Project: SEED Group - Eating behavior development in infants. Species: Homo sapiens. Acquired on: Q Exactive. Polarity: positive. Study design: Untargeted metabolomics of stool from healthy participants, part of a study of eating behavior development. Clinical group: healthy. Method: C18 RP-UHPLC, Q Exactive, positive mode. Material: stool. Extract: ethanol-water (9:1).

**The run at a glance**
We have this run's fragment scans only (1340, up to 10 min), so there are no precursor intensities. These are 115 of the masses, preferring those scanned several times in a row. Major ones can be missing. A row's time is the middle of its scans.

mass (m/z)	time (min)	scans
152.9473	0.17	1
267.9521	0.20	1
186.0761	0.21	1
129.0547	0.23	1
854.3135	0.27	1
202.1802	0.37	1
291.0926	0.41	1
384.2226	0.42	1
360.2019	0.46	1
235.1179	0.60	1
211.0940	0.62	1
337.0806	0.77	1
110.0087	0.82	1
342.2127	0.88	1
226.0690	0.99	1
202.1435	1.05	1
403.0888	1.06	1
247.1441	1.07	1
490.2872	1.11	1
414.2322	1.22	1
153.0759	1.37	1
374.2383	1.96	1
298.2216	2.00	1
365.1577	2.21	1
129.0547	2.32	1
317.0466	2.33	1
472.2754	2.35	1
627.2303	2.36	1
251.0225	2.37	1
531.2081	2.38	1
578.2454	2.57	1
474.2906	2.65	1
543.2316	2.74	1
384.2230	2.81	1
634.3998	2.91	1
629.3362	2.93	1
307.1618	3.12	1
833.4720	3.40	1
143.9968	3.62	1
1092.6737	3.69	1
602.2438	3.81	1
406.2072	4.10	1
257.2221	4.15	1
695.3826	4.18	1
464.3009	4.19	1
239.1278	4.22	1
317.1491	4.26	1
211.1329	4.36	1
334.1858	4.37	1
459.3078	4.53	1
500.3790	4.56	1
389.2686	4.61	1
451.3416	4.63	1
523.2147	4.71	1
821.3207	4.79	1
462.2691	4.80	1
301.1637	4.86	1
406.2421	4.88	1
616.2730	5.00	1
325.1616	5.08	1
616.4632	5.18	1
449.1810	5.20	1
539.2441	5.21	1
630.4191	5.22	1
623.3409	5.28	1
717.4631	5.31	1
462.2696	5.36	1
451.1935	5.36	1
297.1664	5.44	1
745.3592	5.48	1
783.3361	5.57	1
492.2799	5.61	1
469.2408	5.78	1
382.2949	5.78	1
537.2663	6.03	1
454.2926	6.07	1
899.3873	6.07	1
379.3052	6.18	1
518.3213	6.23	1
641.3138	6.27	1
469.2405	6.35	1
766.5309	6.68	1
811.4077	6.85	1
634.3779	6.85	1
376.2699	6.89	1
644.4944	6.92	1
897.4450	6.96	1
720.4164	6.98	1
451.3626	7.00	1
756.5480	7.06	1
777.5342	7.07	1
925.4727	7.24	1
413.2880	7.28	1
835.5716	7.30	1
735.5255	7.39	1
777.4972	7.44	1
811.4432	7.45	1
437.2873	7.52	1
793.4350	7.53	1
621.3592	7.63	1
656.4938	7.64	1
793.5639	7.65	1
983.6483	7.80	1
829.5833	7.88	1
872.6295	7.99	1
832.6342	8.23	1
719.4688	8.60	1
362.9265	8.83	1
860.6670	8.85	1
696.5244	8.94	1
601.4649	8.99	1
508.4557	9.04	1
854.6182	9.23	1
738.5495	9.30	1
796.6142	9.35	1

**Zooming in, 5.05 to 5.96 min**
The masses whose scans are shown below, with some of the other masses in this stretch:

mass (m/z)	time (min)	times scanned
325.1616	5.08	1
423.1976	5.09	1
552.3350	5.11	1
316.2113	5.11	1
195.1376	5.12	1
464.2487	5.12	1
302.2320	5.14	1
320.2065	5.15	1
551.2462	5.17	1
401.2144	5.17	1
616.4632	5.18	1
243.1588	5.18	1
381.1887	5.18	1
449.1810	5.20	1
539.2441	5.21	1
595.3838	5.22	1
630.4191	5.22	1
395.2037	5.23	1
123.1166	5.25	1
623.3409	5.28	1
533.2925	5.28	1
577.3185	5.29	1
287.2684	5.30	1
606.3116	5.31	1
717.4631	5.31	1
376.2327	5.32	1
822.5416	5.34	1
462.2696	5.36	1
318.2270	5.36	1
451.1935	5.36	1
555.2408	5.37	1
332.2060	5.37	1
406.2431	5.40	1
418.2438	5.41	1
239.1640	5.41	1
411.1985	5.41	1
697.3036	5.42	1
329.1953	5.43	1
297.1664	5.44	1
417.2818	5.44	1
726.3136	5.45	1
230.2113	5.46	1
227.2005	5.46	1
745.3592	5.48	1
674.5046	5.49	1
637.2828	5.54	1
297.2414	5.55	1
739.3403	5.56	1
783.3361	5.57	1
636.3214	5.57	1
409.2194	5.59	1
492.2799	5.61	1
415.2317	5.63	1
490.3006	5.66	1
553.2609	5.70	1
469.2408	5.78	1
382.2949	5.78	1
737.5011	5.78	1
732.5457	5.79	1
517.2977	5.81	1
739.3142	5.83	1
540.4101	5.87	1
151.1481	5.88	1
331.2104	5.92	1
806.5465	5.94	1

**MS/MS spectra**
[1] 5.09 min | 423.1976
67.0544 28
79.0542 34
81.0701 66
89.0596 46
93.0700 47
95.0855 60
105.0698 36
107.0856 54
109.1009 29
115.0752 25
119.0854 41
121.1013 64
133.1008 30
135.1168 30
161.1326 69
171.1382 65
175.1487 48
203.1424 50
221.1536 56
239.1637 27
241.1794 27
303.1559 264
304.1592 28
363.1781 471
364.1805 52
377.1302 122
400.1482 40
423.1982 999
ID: Likely formula C20H32O8 ([M+Na]+, ion C20H32NaO8+).
Peak formulas, by exact mass: 423.1982 precursor; 363.1781 C18H28NaO6+ (loss of C2H4O2); 303.1559 C16H24NaO4+; 241.1794 C14H25O3+; 239.1637 C14H23O3+; 221.1536 C14H21O2+; 203.1424 C14H19O+; 175.1487 C13H19+; 171.1382 C10H19O2+; 161.1326 C12H17+; 135.1168 C10H15+; 121.1013 C9H13+; 119.0854 C9H11+; 115.0752 C6H11O2+; 109.1009 C8H13+; 107.0856 C8H11+; 105.0698 C8H9+; 95.0855 C7H11+; 93.0700 C7H9+; 89.0596 C4H9O2+; 81.0701 C6H9+; 79.0542 C6H7+; 67.0544 C5H7+

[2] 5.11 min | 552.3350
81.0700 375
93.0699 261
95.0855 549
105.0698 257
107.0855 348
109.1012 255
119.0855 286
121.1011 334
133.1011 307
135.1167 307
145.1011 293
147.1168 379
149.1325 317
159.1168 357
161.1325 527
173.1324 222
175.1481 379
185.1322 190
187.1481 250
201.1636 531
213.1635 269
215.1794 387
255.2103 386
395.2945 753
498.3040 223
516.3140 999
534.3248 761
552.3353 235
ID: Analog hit: Cys-UDCA | CC(CCC(=O)NC(CS)C(=O)O)C1CCC2C3C(O)CC4CC(O)CCC4(C)C3CCC12C | [M+H]+ | delta +56.0262 | +C3H4O. That gives C30H49NO6S ([M+H]+). Treat the relationship as a lead only.
Peak formulas, by exact mass: 552.3353 precursor; 516.3140 C30H46NO4S+ (loss of 2 H2O); 395.2945 C27H39O2+; 255.2103 C19H27+; 215.1794 C16H23+; 213.1635 C16H21+; 201.1636 C15H21+; 187.1481 C14H19+; 185.1322 C14H17+; 175.1481 C13H19+; 173.1324 C13H17+; 161.1325 C12H17+; 159.1168 C12H15+; 149.1325 C11H17+; 147.1168 C11H15+; 145.1011 C11H13+; 135.1167 C10H15+; 121.1011 C9H13+; 119.0855 C9H11+; 109.1012 C8H13+; 107.0855 C8H11+; 105.0698 C8H9+; 95.0855 C7H11+; 93.0699 C7H9+; 81.0700 C6H9+

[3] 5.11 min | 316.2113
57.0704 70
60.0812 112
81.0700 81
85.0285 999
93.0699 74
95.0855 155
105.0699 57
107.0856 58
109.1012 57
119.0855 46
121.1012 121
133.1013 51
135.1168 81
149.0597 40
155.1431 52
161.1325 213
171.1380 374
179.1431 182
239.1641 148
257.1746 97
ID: [M+H]+ of CAR 9:1;O, C16H29NO5 (rule-based lipid annotation).
Peak formulas, by exact mass: 257.1746 C14H25O4+ (loss of C2H5NO); 239.1641 C14H23O3+ (loss of C2H7NO2); 179.1431 C12H19O+; 171.1380 C10H19O2+; 161.1325 C12H17+; 155.1431 C10H19O+; 149.0597 C9H9O2+; 135.1168 C10H15+; 121.1012 C9H13+; 119.0855 C9H11+; 109.1012 C8H13+; 107.0856 C8H11+; 105.0699 C8H9+; 95.0855 C7H11+; 93.0699 C7H9+; 85.0285 C4H5O2+; 81.0700 C6H9+; 60.0812 C3H10N+; 57.0704 C4H9+

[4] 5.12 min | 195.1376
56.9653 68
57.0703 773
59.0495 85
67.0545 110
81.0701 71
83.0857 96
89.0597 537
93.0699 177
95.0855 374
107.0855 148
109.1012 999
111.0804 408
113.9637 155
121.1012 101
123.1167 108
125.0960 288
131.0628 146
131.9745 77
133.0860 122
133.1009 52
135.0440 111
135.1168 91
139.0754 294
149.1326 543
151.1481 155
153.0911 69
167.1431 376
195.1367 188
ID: Composition C12H19O2+; not identified further.
Peak formulas, by exact mass: 195.1367 precursor; 167.1431 C11H19O+ (loss of CO); 153.0911 C9H13O2+ (loss of C3H6); 151.1481 C11H19+ (loss of CO2); 149.1326 C11H17+ (loss of CH2O2); 139.0754 C8H11O2+ (loss of C4H8); 135.1168 C10H15+ (loss of C2H4O2); 125.0960 C8H13O+ (loss of C4H6O); 123.1167 C9H15+ (loss of C3H4O2); 121.1012 C9H13+ (loss of C3H6O2); 111.0804 C7H11O+ (loss of C5H8O); 109.1012 C8H13+ (loss of C4H6O2); 107.0855 C8H11+ (loss of C4H8O2); 95.0855 C7H11+; 93.0699 C7H9+; 83.0857 C6H11+; 81.0701 C6H9+; 67.0545 C5H7+; 59.0495 C3H7O+; 57.0703 C4H9+

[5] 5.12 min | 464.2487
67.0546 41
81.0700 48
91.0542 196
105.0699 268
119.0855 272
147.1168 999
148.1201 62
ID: Likely formula C21H34O10 ([M+NH4]+, ion C21H38NO10+). Class: Carboxylic acids and derivatives.
Peak formulas, by exact mass: 147.1168 C11H15+; 119.0855 C9H11+; 105.0699 C8H9+; 91.0542 C7H7+; 81.0700 C6H9+; 67.0546 C5H7+

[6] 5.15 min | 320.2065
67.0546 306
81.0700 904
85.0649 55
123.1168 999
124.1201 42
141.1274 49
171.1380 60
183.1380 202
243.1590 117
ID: Composition C15H30NO6+; not identified further.
Peak formulas, by exact mass: 243.1590 C13H23O4+ (loss of C2H7NO2); 183.1380 C11H19O2+; 171.1380 C10H19O2+; 141.1274 C9H17O+; 123.1168 C9H15+; 85.0649 C5H9O+; 81.0700 C6H9+; 67.0546 C5H7+

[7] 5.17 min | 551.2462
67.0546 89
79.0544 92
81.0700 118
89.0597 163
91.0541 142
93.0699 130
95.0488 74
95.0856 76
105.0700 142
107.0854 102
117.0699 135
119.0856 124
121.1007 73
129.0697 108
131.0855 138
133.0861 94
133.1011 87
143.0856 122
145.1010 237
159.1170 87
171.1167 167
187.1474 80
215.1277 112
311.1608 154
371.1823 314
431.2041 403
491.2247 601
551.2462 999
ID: Likely formula C26H40O11 ([M+Na]+, ion C26H40NaO11+).
Peak formulas, by exact mass: 551.2462 precursor; 491.2247 C24H36NaO9+ (loss of C2H4O2); 431.2041 C22H32NaO7+; 371.1823 C20H28NaO5+; 311.1608 C18H24NaO3+; 215.1277 C11H19O4+; 187.1474 C14H19+; 171.1167 C13H15+; 159.1170 C12H15+; 145.1010 C11H13+; 143.0856 C11H11+; 131.0855 C10H11+; 129.0697 C10H9+; 121.1007 C9H13+; 119.0856 C9H11+; 117.0699 C9H9+; 107.0854 C8H11+; 105.0700 C8H9+; 95.0856 C7H11+; 95.0488 C6H7O+; 93.0699 C7H9+; 91.0541 C7H7+; 89.0597 C4H9O2+; 81.0700 C6H9+; 79.0544 C6H7+; 67.0546 C5H7+

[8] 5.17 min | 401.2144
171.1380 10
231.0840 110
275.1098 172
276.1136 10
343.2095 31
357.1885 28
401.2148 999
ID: Likely formula C18H34O8 ([M+Na]+, ion C18H34NaO8+). Class: Carboxylic acids and derivatives.
Possible structures for C18H34O8 [M+Na]+ (probability): CCCCCCCC(=O)OCCOCCOCCOCCOCC(=O)O: 0.48; CCCCC(CC)C(=O)OCCOCCOCCOCCOCC(=O)O: 0.25; none of these: 0.27
Peak formulas, by exact mass: 401.2148 precursor; 357.1885 C16H30NaO7+ (loss of C2H4O); 343.2095 C16H32NaO6+ (loss of C2H2O2); 275.1098 C10H20NaO7+; 231.0840 C8H16NaO6+; 171.1380 C10H19O2+

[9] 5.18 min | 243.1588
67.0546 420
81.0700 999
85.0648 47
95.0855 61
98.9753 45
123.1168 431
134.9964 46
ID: Composition C13H23O4+; not identified further.
Possible structures for C13H22O4 [M+H]+ (probability): O=C(CCCCCCCC1CO1)OCC1CO1 (in silico): 0.08; none of these: 0.92
Peak formulas, by exact mass: 123.1168 C9H15+; 95.0855 C7H11+; 85.0648 C5H9O+; 81.0700 C6H9+; 67.0546 C5H7+

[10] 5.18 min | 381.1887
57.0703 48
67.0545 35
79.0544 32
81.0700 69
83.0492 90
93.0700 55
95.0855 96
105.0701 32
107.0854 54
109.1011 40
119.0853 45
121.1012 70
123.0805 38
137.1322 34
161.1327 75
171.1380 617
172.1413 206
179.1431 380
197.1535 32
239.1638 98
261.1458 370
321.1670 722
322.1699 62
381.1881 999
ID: Likely formula C18H30O7 ([M+Na]+, ion C18H30NaO7+).
Peak formulas, by exact mass: 381.1881 precursor; 321.1670 C16H26NaO5+ (loss of C2H4O2); 261.1458 C14H22NaO3+; 239.1638 C14H23O3+; 197.1535 C12H21O2+; 179.1431 C12H19O+; 171.1380 C10H19O2+; 161.1327 C12H17+; 137.1322 C10H17+; 123.0805 C8H11O+; 121.1012 C9H13+; 119.0853 C9H11+; 109.1011 C8H13+; 107.0854 C8H11+; 105.0701 C8H9+; 95.0855 C7H11+; 93.0700 C7H9+; 83.0492 C5H7O+; 81.0700 C6H9+; 79.0544 C6H7+; 67.0545 C5H7+; 57.0703 C4H9+

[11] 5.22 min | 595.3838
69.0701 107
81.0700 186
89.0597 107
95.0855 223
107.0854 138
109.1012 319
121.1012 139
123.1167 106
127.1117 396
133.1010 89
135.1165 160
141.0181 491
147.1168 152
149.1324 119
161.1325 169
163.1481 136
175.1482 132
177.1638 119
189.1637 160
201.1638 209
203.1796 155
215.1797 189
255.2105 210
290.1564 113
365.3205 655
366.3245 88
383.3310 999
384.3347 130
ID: Composition C33H55O9+; not identified further. Class: Steroids and steroid derivatives.
Peak formulas, by exact mass: 383.3310 C27H43O+; 365.3205 C27H41+; 255.2105 C19H27+; 215.1797 C16H23+; 203.1796 C15H23+; 201.1638 C15H21+; 189.1637 C14H21+; 177.1638 C13H21+; 175.1482 C13H19+; 163.1481 C12H19+; 161.1325 C12H17+; 149.1324 C11H17+; 147.1168 C11H15+; 141.0181 C6H5O4+; 135.1165 C10H15+; 127.1117 C8H15O+; 123.1167 C9H15+; 121.1012 C9H13+; 109.1012 C8H13+; 107.0854 C8H11+; 95.0855 C7H11+; 81.0700 C6H9+; 69.0701 C5H9+

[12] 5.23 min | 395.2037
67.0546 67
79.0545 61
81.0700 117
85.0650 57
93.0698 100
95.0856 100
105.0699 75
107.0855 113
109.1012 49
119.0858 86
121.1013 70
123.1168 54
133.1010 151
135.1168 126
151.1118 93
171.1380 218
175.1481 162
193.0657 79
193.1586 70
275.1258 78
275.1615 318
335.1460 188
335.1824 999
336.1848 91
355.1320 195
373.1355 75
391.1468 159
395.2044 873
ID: Likely formula C19H32O7 ([M+Na]+, ion C19H32NaO7+).
Peak formulas, by exact mass: 395.2044 precursor; 335.1824 C17H28NaO5+ (loss of C2H4O2); 335.1460 C16H24NaO6+ (loss of C3H8O); 275.1615 C15H24NaO3+; 275.1258 C14H20NaO4+; 193.1586 C13H21O+; 193.0657 C14H9O+; 175.1481 C13H19+; 171.1380 C10H19O2+; 151.1118 C10H15O+; 135.1168 C10H15+; 123.1168 C9H15+; 121.1013 C9H13+; 119.0858 C9H11+; 109.1012 C8H13+; 107.0855 C8H11+; 105.0699 C8H9+; 95.0856 C7H11+; 93.0698 C7H9+; 85.0650 C5H9O+; 81.0700 C6H9+; 79.0545 C6H7+; 67.0546 C5H7+

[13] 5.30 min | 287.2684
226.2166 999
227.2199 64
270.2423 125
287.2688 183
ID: Likely formula C16H34N2O2 ([M+H]+, ion C16H35N2O2+).
Possible structures for C16H34N2O2 [M+H]+ (probability): N-[2-(2-hydroxyethylamino)ethyl]dodecanamide, CCCCCCCCCCCC(=O)NCCNCCO: 0.47; N-(2-aminoethyl)-N-(2-hydroxyethyl)dodecanamide, CCCCCCCCCCCC(=O)N(CCN)CCO: 0.05; none of these: 0.48
Peak formulas, by exact mass: 287.2688 precursor; 270.2423 C16H32NO2+ (loss of NH3); 226.2166 C14H28NO+ (loss of C2H7NO)

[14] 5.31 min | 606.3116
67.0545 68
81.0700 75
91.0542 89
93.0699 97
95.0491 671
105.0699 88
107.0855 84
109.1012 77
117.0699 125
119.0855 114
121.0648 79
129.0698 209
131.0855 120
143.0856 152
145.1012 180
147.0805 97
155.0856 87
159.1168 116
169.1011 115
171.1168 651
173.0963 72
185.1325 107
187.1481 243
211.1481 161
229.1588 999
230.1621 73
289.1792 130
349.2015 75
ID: Likely formula C28H44O13 ([M+NH4]+, ion C28H48NO13+).
Peak formulas, by exact mass: 349.2015 C20H29O5+; 289.1792 C18H25O3+; 229.1588 C16H21O+; 211.1481 C16H19+; 187.1481 C14H19+; 185.1325 C14H17+; 173.0963 C12H13O+; 171.1168 C13H15+; 169.1011 C13H13+; 159.1168 C12H15+; 155.0856 C12H11+; 147.0805 C10H11O+; 145.1012 C11H13+; 143.0856 C11H11+; 131.0855 C10H11+; 129.0698 C10H9+; 121.0648 C8H9O+; 119.0855 C9H11+; 117.0699 C9H9+; 109.1012 C8H13+; 107.0855 C8H11+; 105.0699 C8H9+; 95.0491 C6H7O+; 93.0699 C7H9+; 91.0542 C7H7+; 81.0700 C6H9+; 67.0545 C5H7+

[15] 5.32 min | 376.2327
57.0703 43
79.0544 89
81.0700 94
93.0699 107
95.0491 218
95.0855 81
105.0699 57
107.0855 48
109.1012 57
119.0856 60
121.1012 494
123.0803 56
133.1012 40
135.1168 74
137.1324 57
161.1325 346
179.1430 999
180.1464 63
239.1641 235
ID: Likely formula C18H30O7 ([M+NH4]+, ion C18H34NO7+).
Peak formulas, by exact mass: 239.1641 C14H23O3+; 179.1430 C12H19O+; 161.1325 C12H17+; 137.1324 C10H17+; 135.1168 C10H15+; 123.0803 C8H11O+; 121.1012 C9H13+; 119.0856 C9H11+; 109.1012 C8H13+; 107.0855 C8H11+; 105.0699 C8H9+; 95.0855 C7H11+; 95.0491 C6H7O+; 93.0699 C7H9+; 81.0700 C6H9+; 79.0544 C6H7+; 57.0703 C4H9+

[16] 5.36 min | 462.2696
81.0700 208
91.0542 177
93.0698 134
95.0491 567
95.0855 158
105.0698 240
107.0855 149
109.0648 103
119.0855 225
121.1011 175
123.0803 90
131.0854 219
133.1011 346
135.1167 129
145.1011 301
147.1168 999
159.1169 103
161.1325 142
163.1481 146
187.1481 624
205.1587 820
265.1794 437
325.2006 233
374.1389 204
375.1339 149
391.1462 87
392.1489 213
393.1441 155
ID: Likely formula C22H36O9 ([M+NH4]+, ion C22H40NO9+). Class: Carboxylic acids and derivatives.
Peak formulas, by exact mass: 325.2006 C18H29O5+; 265.1794 C16H25O3+; 205.1587 C14H21O+; 187.1481 C14H19+; 163.1481 C12H19+; 161.1325 C12H17+; 159.1169 C12H15+; 147.1168 C11H15+; 145.1011 C11H13+; 135.1167 C10H15+; 131.0854 C10H11+; 123.0803 C8H11O+; 121.1011 C9H13+; 119.0855 C9H11+; 109.0648 C7H9O+; 107.0855 C8H11+; 105.0698 C8H9+; 95.0855 C7H11+; 95.0491 C6H7O+; 93.0698 C7H9+; 91.0542 C7H7+; 81.0700 C6H9+

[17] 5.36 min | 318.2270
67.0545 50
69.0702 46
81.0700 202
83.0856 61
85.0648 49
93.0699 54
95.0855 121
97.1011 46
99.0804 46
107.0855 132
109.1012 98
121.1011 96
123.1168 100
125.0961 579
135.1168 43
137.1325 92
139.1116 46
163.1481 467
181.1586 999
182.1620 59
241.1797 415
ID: Likely formula C16H28O5 ([M+NH4]+, ion C16H32NO5+).
Peak formulas, by exact mass: 241.1797 C14H25O3+ (loss of C2H7NO2); 181.1586 C12H21O+; 163.1481 C12H19+; 139.1116 C9H15O+; 137.1325 C10H17+; 135.1168 C10H15+; 125.0961 C8H13O+; 123.1168 C9H15+; 121.1011 C9H13+; 109.1012 C8H13+; 107.0855 C8H11+; 99.0804 C6H11O+; 97.1011 C7H13+; 95.0855 C7H11+; 93.0699 C7H9+; 85.0648 C5H9O+; 83.0856 C6H11+; 81.0700 C6H9+; 69.0702 C5H9+; 67.0545 C5H7+

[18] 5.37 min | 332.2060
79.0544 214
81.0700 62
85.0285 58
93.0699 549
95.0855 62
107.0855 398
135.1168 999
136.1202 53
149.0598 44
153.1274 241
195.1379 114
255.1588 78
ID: Likely formula C16H26O6 ([M+NH4]+, ion C16H30NO6+).
Peak formulas, by exact mass: 255.1588 C14H23O4+ (loss of C2H7NO2); 195.1379 C12H19O2+; 153.1274 C10H17O+; 149.0598 C9H9O2+; 135.1168 C10H15+; 107.0855 C8H11+; 95.0855 C7H11+; 93.0699 C7H9+; 85.0285 C4H5O2+; 81.0700 C6H9+; 79.0544 C6H7+

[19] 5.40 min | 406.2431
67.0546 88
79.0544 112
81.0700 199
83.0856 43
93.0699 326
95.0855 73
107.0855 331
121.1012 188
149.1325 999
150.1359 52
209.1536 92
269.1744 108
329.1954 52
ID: Likely formula C19H32O8 ([M+NH4]+, ion C19H36NO8+). Class: Carboxylic acids and derivatives.
Peak formulas, by exact mass: 329.1954 C17H29O6+ (loss of C2H7NO2); 269.1744 C15H25O4+; 209.1536 C13H21O2+; 149.1325 C11H17+; 121.1012 C9H13+; 107.0855 C8H11+; 95.0855 C7H11+; 93.0699 C7H9+; 83.0856 C6H11+; 81.0700 C6H9+; 79.0544 C6H7+; 67.0546 C5H7+

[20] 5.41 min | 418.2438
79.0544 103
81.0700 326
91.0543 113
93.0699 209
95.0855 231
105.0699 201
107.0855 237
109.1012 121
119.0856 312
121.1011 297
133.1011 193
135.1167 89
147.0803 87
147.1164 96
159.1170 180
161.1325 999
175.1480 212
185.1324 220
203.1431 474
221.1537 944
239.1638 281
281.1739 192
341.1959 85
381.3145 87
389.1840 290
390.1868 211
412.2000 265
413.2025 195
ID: Likely formula C20H32O8 ([M+NH4]+, ion C20H36NO8+).
Peak formulas, by exact mass: 341.1959 C18H29O6+ (loss of C2H7NO2); 281.1739 C16H25O4+; 239.1638 C14H23O3+; 221.1537 C14H21O2+; 203.1431 C14H19O+; 185.1324 C14H17+; 175.1480 C13H19+; 161.1325 C12H17+; 159.1170 C12H15+; 147.1164 C11H15+; 147.0803 C10H11O+; 135.1167 C10H15+; 121.1011 C9H13+; 119.0856 C9H11+; 109.1012 C8H13+; 107.0855 C8H11+; 105.0699 C8H9+; 95.0855 C7H11+; 93.0699 C7H9+; 91.0543 C7H7+; 81.0700 C6H9+; 79.0544 C6H7+

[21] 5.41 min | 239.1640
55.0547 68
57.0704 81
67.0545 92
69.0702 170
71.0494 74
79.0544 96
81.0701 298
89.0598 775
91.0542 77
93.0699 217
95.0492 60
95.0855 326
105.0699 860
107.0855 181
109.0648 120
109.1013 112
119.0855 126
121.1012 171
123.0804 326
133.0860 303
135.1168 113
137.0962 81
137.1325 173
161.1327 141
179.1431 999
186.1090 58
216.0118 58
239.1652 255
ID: Composition C14H23O3+; not identified further.
Peak formulas, by exact mass: 239.1652 precursor; 179.1431 C12H19O+ (loss of C2H4O2); 161.1327 C12H17+ (loss of C2H6O3); 137.1325 C10H17+; 137.0962 C9H13O+; 135.1168 C10H15+; 123.0804 C8H11O+; 121.1012 C9H13+; 119.0855 C9H11+; 109.1013 C8H13+; 109.0648 C7H9O+; 107.0855 C8H11+; 105.0699 C8H9+; 95.0855 C7H11+; 95.0492 C6H7O+; 93.0699 C7H9+; 91.0542 C7H7+; 81.0701 C6H9+; 79.0544 C6H7+; 71.0494 C4H7O+; 69.0702 C5H9+; 67.0545 C5H7+; 57.0704 C4H9+; 55.0547 C4H7+

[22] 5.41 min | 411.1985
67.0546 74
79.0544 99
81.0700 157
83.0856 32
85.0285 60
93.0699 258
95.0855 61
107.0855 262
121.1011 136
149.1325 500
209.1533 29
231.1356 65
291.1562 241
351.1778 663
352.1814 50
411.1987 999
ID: Elutes with scan 19, and together they fit one molecule, C19H32O8, as [M+NH4]+ there and [M+Na]+ here. That would make the ion C19H32NaO8+.
Peak formulas, by exact mass: 411.1987 precursor; 351.1778 C17H28NaO6+ (loss of C2H4O2); 291.1562 C15H24NaO4+; 231.1356 C13H20NaO2+; 209.1533 C13H21O2+; 149.1325 C11H17+; 121.1011 C9H13+; 107.0855 C8H11+; 95.0855 C7H11+; 93.0699 C7H9+; 85.0285 C4H5O2+; 83.0856 C6H11+; 81.0700 C6H9+; 79.0544 C6H7+; 67.0546 C5H7+

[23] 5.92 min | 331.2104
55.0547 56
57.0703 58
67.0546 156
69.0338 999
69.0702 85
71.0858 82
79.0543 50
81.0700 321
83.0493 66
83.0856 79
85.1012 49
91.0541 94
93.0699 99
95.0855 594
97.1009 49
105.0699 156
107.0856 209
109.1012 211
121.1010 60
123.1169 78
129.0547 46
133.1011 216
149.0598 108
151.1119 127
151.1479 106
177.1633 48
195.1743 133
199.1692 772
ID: Likely formula C17H30O6 ([M+H]+, ion C17H31O6+).
Peak formulas, by exact mass: 199.1692 C12H23O2+; 195.1743 C13H23O+; 177.1633 C13H21+; 151.1479 C11H19+; 151.1119 C10H15O+; 149.0598 C9H9O2+; 129.0547 C6H9O3+; 123.1169 C9H15+; 121.1010 C9H13+; 109.1012 C8H13+; 107.0856 C8H11+; 105.0699 C8H9+; 97.1009 C7H13+; 95.0855 C7H11+; 93.0699 C7H9+; 91.0541 C7H7+; 85.1012 C6H13+; 83.0856 C6H11+; 83.0493 C5H7O+; 81.0700 C6H9+; 79.0543 C6H7+; 71.0858 C5H11+; 69.0702 C5H9+; 69.0338 C4H5O+; 67.0546 C5H7+; 57.0703 C4H9+; 55.0547 C4H7+

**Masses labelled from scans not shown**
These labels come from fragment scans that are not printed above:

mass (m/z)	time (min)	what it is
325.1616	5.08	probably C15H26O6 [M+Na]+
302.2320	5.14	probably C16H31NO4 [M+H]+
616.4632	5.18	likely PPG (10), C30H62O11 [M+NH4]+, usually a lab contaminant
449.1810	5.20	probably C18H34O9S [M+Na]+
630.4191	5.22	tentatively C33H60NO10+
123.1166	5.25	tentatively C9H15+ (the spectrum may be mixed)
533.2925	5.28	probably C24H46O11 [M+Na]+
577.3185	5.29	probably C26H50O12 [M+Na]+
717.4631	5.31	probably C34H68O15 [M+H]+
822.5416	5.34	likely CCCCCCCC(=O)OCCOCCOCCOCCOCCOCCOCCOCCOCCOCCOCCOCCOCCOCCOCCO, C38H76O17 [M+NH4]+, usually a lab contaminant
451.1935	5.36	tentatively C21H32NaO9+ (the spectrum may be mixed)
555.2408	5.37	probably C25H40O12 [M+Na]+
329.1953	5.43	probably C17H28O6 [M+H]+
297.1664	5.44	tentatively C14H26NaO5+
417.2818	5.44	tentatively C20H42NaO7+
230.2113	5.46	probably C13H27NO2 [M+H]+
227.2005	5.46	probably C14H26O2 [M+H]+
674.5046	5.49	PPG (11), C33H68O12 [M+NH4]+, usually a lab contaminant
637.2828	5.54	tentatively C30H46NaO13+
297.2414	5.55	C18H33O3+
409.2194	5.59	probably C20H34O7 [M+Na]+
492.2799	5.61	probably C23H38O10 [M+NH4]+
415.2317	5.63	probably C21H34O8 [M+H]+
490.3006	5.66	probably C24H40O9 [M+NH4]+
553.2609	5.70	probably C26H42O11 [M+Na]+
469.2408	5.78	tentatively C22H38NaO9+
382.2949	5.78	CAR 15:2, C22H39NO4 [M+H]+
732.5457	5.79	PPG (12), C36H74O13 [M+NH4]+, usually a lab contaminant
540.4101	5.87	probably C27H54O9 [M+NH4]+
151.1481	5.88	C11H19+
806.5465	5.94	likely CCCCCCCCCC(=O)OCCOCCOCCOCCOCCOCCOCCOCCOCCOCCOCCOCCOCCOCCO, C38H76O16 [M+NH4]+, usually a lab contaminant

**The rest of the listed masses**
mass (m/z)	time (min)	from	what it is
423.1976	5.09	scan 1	probably C20H32O8 [M+Na]+
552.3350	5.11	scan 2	probably C30H49NO6S [M+H]+
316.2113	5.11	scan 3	CAR 9:1;O, C16H29NO5 [M+H]+
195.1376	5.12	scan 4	C12H19O2+
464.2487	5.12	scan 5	probably C21H34O10 [M+NH4]+
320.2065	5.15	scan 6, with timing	probably [M+NH4]+ of the molecule that gives 325.1616 (C15H26O6)
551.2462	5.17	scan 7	probably C26H40O11 [M+Na]+
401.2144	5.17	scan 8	probably C18H34O8 [M+Na]+
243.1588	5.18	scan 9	C13H23O4+
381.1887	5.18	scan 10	probably C18H30O7 [M+Na]+
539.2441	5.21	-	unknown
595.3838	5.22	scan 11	C33H55O9+
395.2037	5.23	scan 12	probably C19H32O7 [M+Na]+
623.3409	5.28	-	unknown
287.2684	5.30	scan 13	probably C16H34N2O2 [M+H]+
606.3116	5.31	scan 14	probably C28H44O13 [M+NH4]+
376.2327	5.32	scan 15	probably C18H30O7 [M+NH4]+
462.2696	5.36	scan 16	probably C22H36O9 [M+NH4]+
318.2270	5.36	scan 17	probably C16H28O5 [M+NH4]+
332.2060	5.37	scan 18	probably C16H26O6 [M+NH4]+
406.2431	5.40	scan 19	probably C19H32O8 [M+NH4]+
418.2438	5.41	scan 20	probably C20H32O8 [M+NH4]+
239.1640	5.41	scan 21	C14H23O3+
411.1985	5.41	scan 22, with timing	probably [M+Na]+ of the molecule that gives 406.2431 (C19H32O8)
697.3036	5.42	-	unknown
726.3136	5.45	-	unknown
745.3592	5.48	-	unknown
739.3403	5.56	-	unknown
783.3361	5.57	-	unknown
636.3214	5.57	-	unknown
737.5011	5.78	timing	probably [M+Na]+ of the molecule that gives 732.5457 (PPG (12)), usually a lab contaminant
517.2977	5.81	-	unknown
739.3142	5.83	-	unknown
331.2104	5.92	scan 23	probably C17H30O6 [M+H]+

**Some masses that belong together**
- At 5.08 min, 2 masses probably come from one molecule, C15H26O6: 325.1616 [M+Na]+ and 320.2065 [M+NH4]+.
- At 5.40 min, 2 masses probably come from one molecule, C19H32O8: 406.2431 [M+NH4]+ and 411.1985 [M+Na]+.
- At 5.79 min, 2 masses probably come from one molecule, PPG (12) (C36H74O13), usually a lab contaminant: 732.5457 [M+NH4]+ and 737.5011 [M+Na]+.